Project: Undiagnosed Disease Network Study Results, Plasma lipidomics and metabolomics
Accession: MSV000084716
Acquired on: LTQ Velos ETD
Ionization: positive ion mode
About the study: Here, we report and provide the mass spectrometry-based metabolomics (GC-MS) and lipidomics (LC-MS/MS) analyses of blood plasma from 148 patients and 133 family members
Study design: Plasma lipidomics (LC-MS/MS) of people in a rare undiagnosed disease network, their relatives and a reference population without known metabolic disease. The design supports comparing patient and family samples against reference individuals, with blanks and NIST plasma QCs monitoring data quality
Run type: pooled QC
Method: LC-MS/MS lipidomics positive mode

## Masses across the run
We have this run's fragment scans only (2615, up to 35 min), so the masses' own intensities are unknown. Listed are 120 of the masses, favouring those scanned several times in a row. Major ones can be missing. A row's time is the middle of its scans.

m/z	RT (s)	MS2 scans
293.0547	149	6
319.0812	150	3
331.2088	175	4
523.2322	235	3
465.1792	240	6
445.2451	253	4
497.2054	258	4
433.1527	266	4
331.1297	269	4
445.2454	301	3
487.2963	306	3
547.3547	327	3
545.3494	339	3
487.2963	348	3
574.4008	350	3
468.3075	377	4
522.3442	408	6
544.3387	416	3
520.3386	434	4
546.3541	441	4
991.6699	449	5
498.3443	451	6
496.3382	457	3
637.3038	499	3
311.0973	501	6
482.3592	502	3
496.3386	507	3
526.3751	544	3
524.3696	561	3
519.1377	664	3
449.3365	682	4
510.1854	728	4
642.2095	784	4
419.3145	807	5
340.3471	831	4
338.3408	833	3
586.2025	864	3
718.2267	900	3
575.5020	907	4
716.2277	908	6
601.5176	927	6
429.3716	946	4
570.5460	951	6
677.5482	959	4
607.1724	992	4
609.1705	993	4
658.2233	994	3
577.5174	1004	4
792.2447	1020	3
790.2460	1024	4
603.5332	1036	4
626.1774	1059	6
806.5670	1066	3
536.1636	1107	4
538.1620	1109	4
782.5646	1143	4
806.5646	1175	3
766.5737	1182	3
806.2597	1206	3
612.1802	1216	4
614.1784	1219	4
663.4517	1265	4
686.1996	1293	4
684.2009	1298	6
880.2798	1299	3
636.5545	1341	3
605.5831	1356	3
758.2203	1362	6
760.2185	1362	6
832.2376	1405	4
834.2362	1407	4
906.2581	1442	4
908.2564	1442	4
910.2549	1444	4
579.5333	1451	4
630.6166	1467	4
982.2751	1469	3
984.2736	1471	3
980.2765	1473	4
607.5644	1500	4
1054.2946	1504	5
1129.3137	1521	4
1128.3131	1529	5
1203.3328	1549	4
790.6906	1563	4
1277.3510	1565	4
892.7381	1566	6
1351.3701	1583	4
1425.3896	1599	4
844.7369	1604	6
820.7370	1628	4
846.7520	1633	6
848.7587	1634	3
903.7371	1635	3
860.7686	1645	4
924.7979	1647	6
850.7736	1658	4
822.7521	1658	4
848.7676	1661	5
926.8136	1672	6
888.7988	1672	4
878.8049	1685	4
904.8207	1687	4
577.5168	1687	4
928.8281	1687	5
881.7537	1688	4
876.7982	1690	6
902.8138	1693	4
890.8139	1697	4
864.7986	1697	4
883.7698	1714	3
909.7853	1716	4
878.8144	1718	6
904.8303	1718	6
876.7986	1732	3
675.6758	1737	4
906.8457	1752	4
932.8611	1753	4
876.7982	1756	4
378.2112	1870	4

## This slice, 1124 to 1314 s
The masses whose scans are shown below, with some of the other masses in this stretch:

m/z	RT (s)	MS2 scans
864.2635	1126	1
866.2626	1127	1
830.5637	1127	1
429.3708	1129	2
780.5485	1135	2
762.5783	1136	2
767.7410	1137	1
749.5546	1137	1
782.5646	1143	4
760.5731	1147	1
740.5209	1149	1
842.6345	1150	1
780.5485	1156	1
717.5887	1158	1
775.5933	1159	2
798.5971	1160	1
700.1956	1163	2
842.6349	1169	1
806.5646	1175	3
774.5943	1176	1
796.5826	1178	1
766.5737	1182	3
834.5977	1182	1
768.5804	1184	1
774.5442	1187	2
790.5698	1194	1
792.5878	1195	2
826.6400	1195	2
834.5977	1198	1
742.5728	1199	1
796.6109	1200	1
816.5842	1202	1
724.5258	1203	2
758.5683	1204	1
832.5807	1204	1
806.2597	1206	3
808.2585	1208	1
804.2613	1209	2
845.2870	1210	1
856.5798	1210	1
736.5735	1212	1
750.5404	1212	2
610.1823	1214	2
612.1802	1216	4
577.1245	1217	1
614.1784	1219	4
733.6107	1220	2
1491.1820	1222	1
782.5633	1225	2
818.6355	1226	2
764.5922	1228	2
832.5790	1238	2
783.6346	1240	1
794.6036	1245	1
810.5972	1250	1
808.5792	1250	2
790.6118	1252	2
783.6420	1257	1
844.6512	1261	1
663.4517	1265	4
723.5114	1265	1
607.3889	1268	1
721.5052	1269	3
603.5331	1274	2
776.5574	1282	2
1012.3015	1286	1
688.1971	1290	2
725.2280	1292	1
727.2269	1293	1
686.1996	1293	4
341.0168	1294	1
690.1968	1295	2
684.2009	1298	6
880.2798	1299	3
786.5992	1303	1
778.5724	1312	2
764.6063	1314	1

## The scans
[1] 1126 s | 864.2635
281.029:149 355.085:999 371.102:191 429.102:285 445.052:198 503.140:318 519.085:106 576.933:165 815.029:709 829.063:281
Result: Likely siloxane background ion. A better scan would help confirm this. Confidence 0.93.

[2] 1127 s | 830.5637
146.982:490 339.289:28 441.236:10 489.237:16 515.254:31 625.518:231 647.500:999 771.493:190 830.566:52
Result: Likely formula C46H82NO8P ([M+Na]+, ion C46H82NNaO8P+). Confidence 0.78.
Fragment ions:
- m/z 830.566 C46H82NNaO8P+ precursor
- m/z 771.493 C43H73NaO8P+ loss of C3H9N
- m/z 146.982 C2H5NaO4P+

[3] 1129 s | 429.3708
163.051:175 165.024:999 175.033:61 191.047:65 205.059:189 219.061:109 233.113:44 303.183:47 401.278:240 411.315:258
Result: Ion formula C29H49O2+; adduct and structure open. A better scan would help confirm this. Much of the strong signal is not assigned to this ion.

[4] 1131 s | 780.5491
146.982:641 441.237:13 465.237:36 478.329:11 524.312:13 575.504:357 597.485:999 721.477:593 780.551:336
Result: Likely formula C42H80NO8P ([M+Na]+, ion C42H80NNaO8P+). Confidence 0.83.
Fragment ions:
- m/z 780.551 C42H80NNaO8P+ precursor
- m/z 721.477 C39H71NaO8P+ loss of C3H9N
- m/z 575.504 C37H67O4+
- m/z 146.982 C2H5NaO4P+

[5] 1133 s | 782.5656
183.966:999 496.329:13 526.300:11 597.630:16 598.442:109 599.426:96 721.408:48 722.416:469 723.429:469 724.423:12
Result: Ion formula probably C44H81NO8P+. A better scan would help confirm this. Much of the strong signal is not assigned to this ion.

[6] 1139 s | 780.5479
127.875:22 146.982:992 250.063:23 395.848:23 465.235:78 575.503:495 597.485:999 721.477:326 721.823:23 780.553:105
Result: Likely formula C42H80NO8P ([M+Na]+, ion C42H80NNaO8P+). Confidence 0.83.
Fragment ions:
- m/z 780.553 C42H80NNaO8P+ precursor
- m/z 721.477 C39H71NaO8P+ loss of C3H9N
- m/z 575.503 C37H67O4+
- m/z 146.982 C2H5NaO4P+

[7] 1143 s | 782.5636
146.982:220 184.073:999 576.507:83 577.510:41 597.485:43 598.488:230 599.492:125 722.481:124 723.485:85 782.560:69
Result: Ion formula probably C44H81NO8P+. Confidence 0.70. Class: Glycerophospholipids.
Fragment ions:
- m/z 782.560 C44H81NO8P+ precursor
- m/z 184.073 C5H15NO4P+

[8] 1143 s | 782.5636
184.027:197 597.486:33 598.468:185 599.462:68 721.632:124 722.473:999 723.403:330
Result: Ion formula probably C44H81NO8P+. A better scan would help confirm this. Much of the strong signal is not assigned to this ion.

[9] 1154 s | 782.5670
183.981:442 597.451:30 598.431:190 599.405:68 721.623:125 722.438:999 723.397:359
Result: Ion formula probably C44H81NO8P+. A better scan would help confirm this. Much of the strong signal is not assigned to this ion.

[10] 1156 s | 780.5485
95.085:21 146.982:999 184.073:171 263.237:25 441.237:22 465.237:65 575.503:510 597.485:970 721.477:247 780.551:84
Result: Likely formula C42H80NO8P ([M+Na]+, ion C42H80NNaO8P+). Confidence 0.83.
Fragment ions:
- m/z 780.551 C42H80NNaO8P+ precursor
- m/z 721.477 C39H71NaO8P+ loss of C3H9N
- m/z 575.503 C37H67O4+
- m/z 465.237 C23H39NaO6P+
- m/z 146.982 C2H5NaO4P+

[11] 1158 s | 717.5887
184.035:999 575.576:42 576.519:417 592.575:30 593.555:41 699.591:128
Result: Ion formula probably C40H82N2O6P+. A better scan would help confirm this.

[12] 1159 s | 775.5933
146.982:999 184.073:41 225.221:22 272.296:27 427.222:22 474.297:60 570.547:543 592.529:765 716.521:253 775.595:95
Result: Appears at about the same time as scan 10, and together they fit one molecule, C42H80NO8P, as [M+Na]+ there and [M+NH4]+ here. The ion is then C42H84N2O8P+.
Fragment ions:
- m/z 775.595 C42H84N2O8P+ precursor
- m/z 716.521 C39H75NO8P+ loss of C3H9N
- m/z 592.529 C37H70NO4+
- m/z 474.297 C24H45NO6P+
- m/z 184.073 C5H15NO4P+

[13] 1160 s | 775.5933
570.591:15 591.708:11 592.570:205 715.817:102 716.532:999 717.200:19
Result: Appears at about the same time as scan 10, and the two masses fit one molecule, C42H80NO8P, as [M+Na]+ there and [M+NH4]+ here. Likely the lipid PC 34:2 (C42H80NO8P, [M+NH4]+). A better scan would help confirm this. Confidence 0.77.

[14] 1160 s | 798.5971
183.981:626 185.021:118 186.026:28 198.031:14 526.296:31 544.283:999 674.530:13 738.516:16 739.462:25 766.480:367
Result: Ion formula probably C45H85NO8P+. A better scan would help confirm this. Much of the strong signal is not assigned to this ion.

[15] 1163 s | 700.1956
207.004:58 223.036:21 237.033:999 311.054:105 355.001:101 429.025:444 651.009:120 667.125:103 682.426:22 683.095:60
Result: Likely siloxane background ion. A better scan would help confirm this. Confidence 0.93.

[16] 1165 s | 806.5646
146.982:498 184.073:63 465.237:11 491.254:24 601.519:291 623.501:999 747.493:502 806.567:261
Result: Likely the lipid PC 36:3 (C44H82NO8P, [M+Na]+). Confidence 0.84.
Fragment ions:
- m/z 806.567 C44H82NNaO8P+ precursor
- m/z 747.493 C41H73NaO8P+ loss of C3H9N
- m/z 601.519 C39H69O4+
- m/z 146.982 C2H5NaO4P+

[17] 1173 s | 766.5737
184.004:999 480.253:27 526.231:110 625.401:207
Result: Ion formula probably C44H81NO7P+. A better scan would help confirm this.

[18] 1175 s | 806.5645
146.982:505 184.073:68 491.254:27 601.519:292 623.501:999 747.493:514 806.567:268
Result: Likely the lipid PC 36:3 (C44H82NO8P, [M+Na]+). Confidence 0.84.
Fragment ions:
- m/z 806.567 C44H82NNaO8P+ precursor
- m/z 747.493 C41H73NaO8P+ loss of C3H9N
- m/z 601.519 C39H69O4+
- m/z 146.982 C2H5NaO4P+

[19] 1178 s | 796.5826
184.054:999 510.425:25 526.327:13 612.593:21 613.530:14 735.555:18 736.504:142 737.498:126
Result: Ion formula probably C45H83NO8P+. A better scan would help confirm this.

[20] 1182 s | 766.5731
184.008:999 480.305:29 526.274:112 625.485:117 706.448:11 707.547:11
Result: Ion formula probably C44H81NO7P+. A better scan would help confirm this.

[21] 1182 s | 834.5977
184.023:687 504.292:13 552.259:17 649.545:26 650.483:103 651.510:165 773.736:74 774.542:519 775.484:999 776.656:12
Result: Ion formula probably C48H85NO8P+. A better scan would help confirm this. Confidence 0.69.
Fragment ions:
- m/z 774.542 C45H77NO7P+ loss of C3H8O
- m/z 651.510 C39H72O5P+
- m/z 184.023 C7H6NO5+

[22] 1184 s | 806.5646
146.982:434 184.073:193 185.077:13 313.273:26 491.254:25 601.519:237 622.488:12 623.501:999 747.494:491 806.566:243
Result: Likely the lipid PC 36:3 (C44H82NO8P, [M+Na]+). Confidence 0.84.
Fragment ions:
- m/z 806.566 C44H82NNaO8P+ precursor
- m/z 747.494 C41H73NaO8P+ loss of C3H9N
- m/z 601.519 C39H69O4+
- m/z 146.982 C2H5NaO4P+

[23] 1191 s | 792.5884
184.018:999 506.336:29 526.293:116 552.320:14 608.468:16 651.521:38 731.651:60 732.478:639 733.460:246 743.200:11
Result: Ion formula probably C46H83NO7P+. A better scan would help confirm this. Much of the strong signal is not assigned to this ion.

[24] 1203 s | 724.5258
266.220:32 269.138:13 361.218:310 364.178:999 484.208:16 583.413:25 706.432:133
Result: Ion formula probably C41H75NO7P+. A better scan would help confirm this. Confidence 0.82.
Fragment ions:
- m/z 364.178 C20H29O4P+•

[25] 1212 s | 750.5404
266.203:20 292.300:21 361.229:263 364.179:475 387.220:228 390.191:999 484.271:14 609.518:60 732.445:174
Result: Ion formula probably C43H77NO7P+. A better scan would help confirm this.

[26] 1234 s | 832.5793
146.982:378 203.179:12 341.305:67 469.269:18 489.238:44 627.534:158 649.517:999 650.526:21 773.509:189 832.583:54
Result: A weak lead: PC 38:4, C46H84NO8P, [M+Na]+. Confidence 0.50.
Fragment ions:
- m/z 832.583 C46H84NNaO8P+ precursor
- m/z 773.509 C43H75NaO8P+ loss of C3H9N
- m/z 627.534 C41H71O4+
- m/z 489.238 C25H39NaO6P+
- m/z 341.305 C21H41O3+
- m/z 146.982 C2H5NaO4P+

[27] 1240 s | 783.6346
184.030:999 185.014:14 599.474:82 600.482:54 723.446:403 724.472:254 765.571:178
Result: Ion formula C45H88N2O6P+; adduct and structure open. A better scan would help confirm this.

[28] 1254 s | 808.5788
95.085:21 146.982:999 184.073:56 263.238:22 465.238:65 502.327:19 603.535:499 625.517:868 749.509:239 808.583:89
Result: Likely formula C44H84NO8P ([M+Na]+, ion C44H84NNaO8P+). Confidence 0.70.
Fragment ions:
- m/z 808.583 C44H84NNaO8P+ precursor
- m/z 749.509 C41H75NaO8P+ loss of C3H9N
- m/z 603.535 C39H71O4+
- m/z 465.238 C23H39NaO6P+
- m/z 146.982 C2H5NaO4P+

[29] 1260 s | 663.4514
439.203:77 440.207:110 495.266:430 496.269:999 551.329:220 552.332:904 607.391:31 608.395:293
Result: Likely Tris(2,4-di-tert-butylphenyl)phosphate, CC(C)(C)c1ccc(OP(=O)(Oc2ccc(C(C)(C)C)cc2C(C)(C)C)Oc2ccc(C(C)(C)C)cc2C(C)(C)C)c(C(C)(C)C)c1 (C42H63O4P, [M+H]+).

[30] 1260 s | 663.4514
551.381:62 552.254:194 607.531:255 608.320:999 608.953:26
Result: Ion formula C42H64O4P+; adduct and structure open. A better scan would help confirm this. Much of the strong signal is not assigned to this ion.

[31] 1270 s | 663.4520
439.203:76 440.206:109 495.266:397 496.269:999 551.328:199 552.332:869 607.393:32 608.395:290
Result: Likely Tris(2,4-di-tert-butylphenyl)phosphate, CC(C)(C)c1ccc(OP(=O)(Oc2ccc(C(C)(C)C)cc2C(C)(C)C)Oc2ccc(C(C)(C)C)cc2C(C)(C)C)c(C(C)(C)C)c1 (C42H63O4P, [M+H]+).

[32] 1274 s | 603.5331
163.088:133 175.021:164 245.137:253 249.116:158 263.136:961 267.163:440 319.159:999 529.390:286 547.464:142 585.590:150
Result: Ion formula C39H71O4+; adduct and structure open. A better scan would help confirm this. Much of the strong signal is not assigned to this ion.

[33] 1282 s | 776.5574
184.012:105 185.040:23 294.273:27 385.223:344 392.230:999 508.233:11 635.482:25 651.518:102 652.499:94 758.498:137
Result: Ion formula C45H79NO7P+; adduct and structure open. A better scan would help confirm this. Confidence 0.96.

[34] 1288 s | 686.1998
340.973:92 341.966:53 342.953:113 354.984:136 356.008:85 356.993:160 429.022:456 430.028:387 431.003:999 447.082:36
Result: Likely siloxane background ion. A better scan would help confirm this. Confidence 0.93.

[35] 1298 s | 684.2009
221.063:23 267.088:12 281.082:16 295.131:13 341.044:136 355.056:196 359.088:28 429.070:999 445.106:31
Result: Likely siloxane background ion. A better scan would help confirm this. Confidence 0.93.

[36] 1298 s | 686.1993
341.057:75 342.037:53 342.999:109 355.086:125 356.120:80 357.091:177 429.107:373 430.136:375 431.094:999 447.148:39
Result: Likely siloxane background ion. A better scan would help confirm this. Confidence 0.93.

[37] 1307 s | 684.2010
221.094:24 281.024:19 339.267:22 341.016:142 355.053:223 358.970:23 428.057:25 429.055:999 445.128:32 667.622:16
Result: Likely siloxane background ion. A better scan would help confirm this. Confidence 0.93.

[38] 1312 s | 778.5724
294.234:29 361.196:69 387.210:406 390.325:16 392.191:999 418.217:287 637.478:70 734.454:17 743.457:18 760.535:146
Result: Ion formula C45H81NO7P+; adduct and structure open. A better scan would help confirm this. Confidence 0.96.
Fragment ions:
- m/z 361.196 C28H25+

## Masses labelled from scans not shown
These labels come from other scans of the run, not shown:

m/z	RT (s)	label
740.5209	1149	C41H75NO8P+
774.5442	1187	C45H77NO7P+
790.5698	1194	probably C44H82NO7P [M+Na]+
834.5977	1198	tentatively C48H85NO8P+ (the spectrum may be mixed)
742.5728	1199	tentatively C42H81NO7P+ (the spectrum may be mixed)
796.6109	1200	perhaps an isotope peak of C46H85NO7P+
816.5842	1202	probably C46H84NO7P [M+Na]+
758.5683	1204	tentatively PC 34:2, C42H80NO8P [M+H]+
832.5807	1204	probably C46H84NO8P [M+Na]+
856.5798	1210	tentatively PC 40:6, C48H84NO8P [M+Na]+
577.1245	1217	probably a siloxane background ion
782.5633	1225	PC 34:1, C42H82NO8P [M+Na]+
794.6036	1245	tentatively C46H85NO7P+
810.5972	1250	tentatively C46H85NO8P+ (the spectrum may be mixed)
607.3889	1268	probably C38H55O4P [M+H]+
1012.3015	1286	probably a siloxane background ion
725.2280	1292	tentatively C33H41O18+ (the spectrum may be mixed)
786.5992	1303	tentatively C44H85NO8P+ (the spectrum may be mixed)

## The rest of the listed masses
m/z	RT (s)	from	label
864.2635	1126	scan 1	probably a siloxane background ion
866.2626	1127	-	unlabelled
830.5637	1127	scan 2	probably C46H82NO8P [M+Na]+
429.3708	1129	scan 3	probably C29H49O2+ (the spectrum may be mixed)
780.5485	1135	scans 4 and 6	probably C42H80NO8P [M+Na]+
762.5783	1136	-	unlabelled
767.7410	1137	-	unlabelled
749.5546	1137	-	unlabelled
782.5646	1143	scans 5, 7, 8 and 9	tentatively C44H81NO8P+ (the spectrum may be mixed)
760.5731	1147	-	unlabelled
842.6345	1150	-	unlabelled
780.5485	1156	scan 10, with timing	probably [M+Na]+ of the molecule that gives 775.5933 (likely PC 34:2)
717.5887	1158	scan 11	tentatively C40H82N2O6P+
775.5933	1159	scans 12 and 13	likely PC 34:2, C42H80NO8P [M+NH4]+
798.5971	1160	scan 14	tentatively C45H85NO8P+ (the spectrum may be mixed)
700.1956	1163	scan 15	probably a siloxane background ion
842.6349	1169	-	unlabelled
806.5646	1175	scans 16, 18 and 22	likely PC 36:3, C44H82NO8P [M+Na]+
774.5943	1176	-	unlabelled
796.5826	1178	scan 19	tentatively C45H83NO8P+
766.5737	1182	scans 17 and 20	tentatively C44H81NO7P+
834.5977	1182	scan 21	tentatively C48H85NO8P+
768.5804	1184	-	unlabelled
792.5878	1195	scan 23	tentatively C46H83NO7P+ (the spectrum may be mixed)
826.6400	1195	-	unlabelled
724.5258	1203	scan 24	tentatively C41H75NO7P+
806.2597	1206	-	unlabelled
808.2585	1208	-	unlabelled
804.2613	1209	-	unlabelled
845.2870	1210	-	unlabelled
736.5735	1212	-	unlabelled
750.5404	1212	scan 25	tentatively C43H77NO7P+
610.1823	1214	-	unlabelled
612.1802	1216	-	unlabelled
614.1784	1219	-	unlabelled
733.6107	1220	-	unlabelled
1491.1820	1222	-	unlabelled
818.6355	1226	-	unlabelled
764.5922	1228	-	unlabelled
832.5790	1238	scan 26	tentatively PC 38:4, C46H84NO8P [M+Na]+
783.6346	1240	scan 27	probably C45H88N2O6P+
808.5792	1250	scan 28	probably C44H84NO8P [M+Na]+
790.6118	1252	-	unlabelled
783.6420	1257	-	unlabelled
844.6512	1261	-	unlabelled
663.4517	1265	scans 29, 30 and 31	likely Tris(2,4-di-tert-butylphenyl)phosphate, C42H63O4P [M+H]+, usually a lab contaminant
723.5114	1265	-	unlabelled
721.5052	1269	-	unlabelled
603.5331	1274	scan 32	probably C39H71O4+ (the spectrum may be mixed)
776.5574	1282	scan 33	probably C45H79NO7P+
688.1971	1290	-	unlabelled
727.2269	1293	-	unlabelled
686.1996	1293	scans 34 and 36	probably a siloxane background ion
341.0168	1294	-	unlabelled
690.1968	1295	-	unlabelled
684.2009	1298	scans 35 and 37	probably a siloxane background ion
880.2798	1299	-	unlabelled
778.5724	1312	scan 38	probably C45H81NO7P+
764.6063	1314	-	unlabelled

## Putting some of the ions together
- At 1159 s, 2 masses probably come from one molecule, likely PC 34:2 (C42H80NO8P): 775.5933 [M+NH4]+ and 780.5485 [M+Na]+.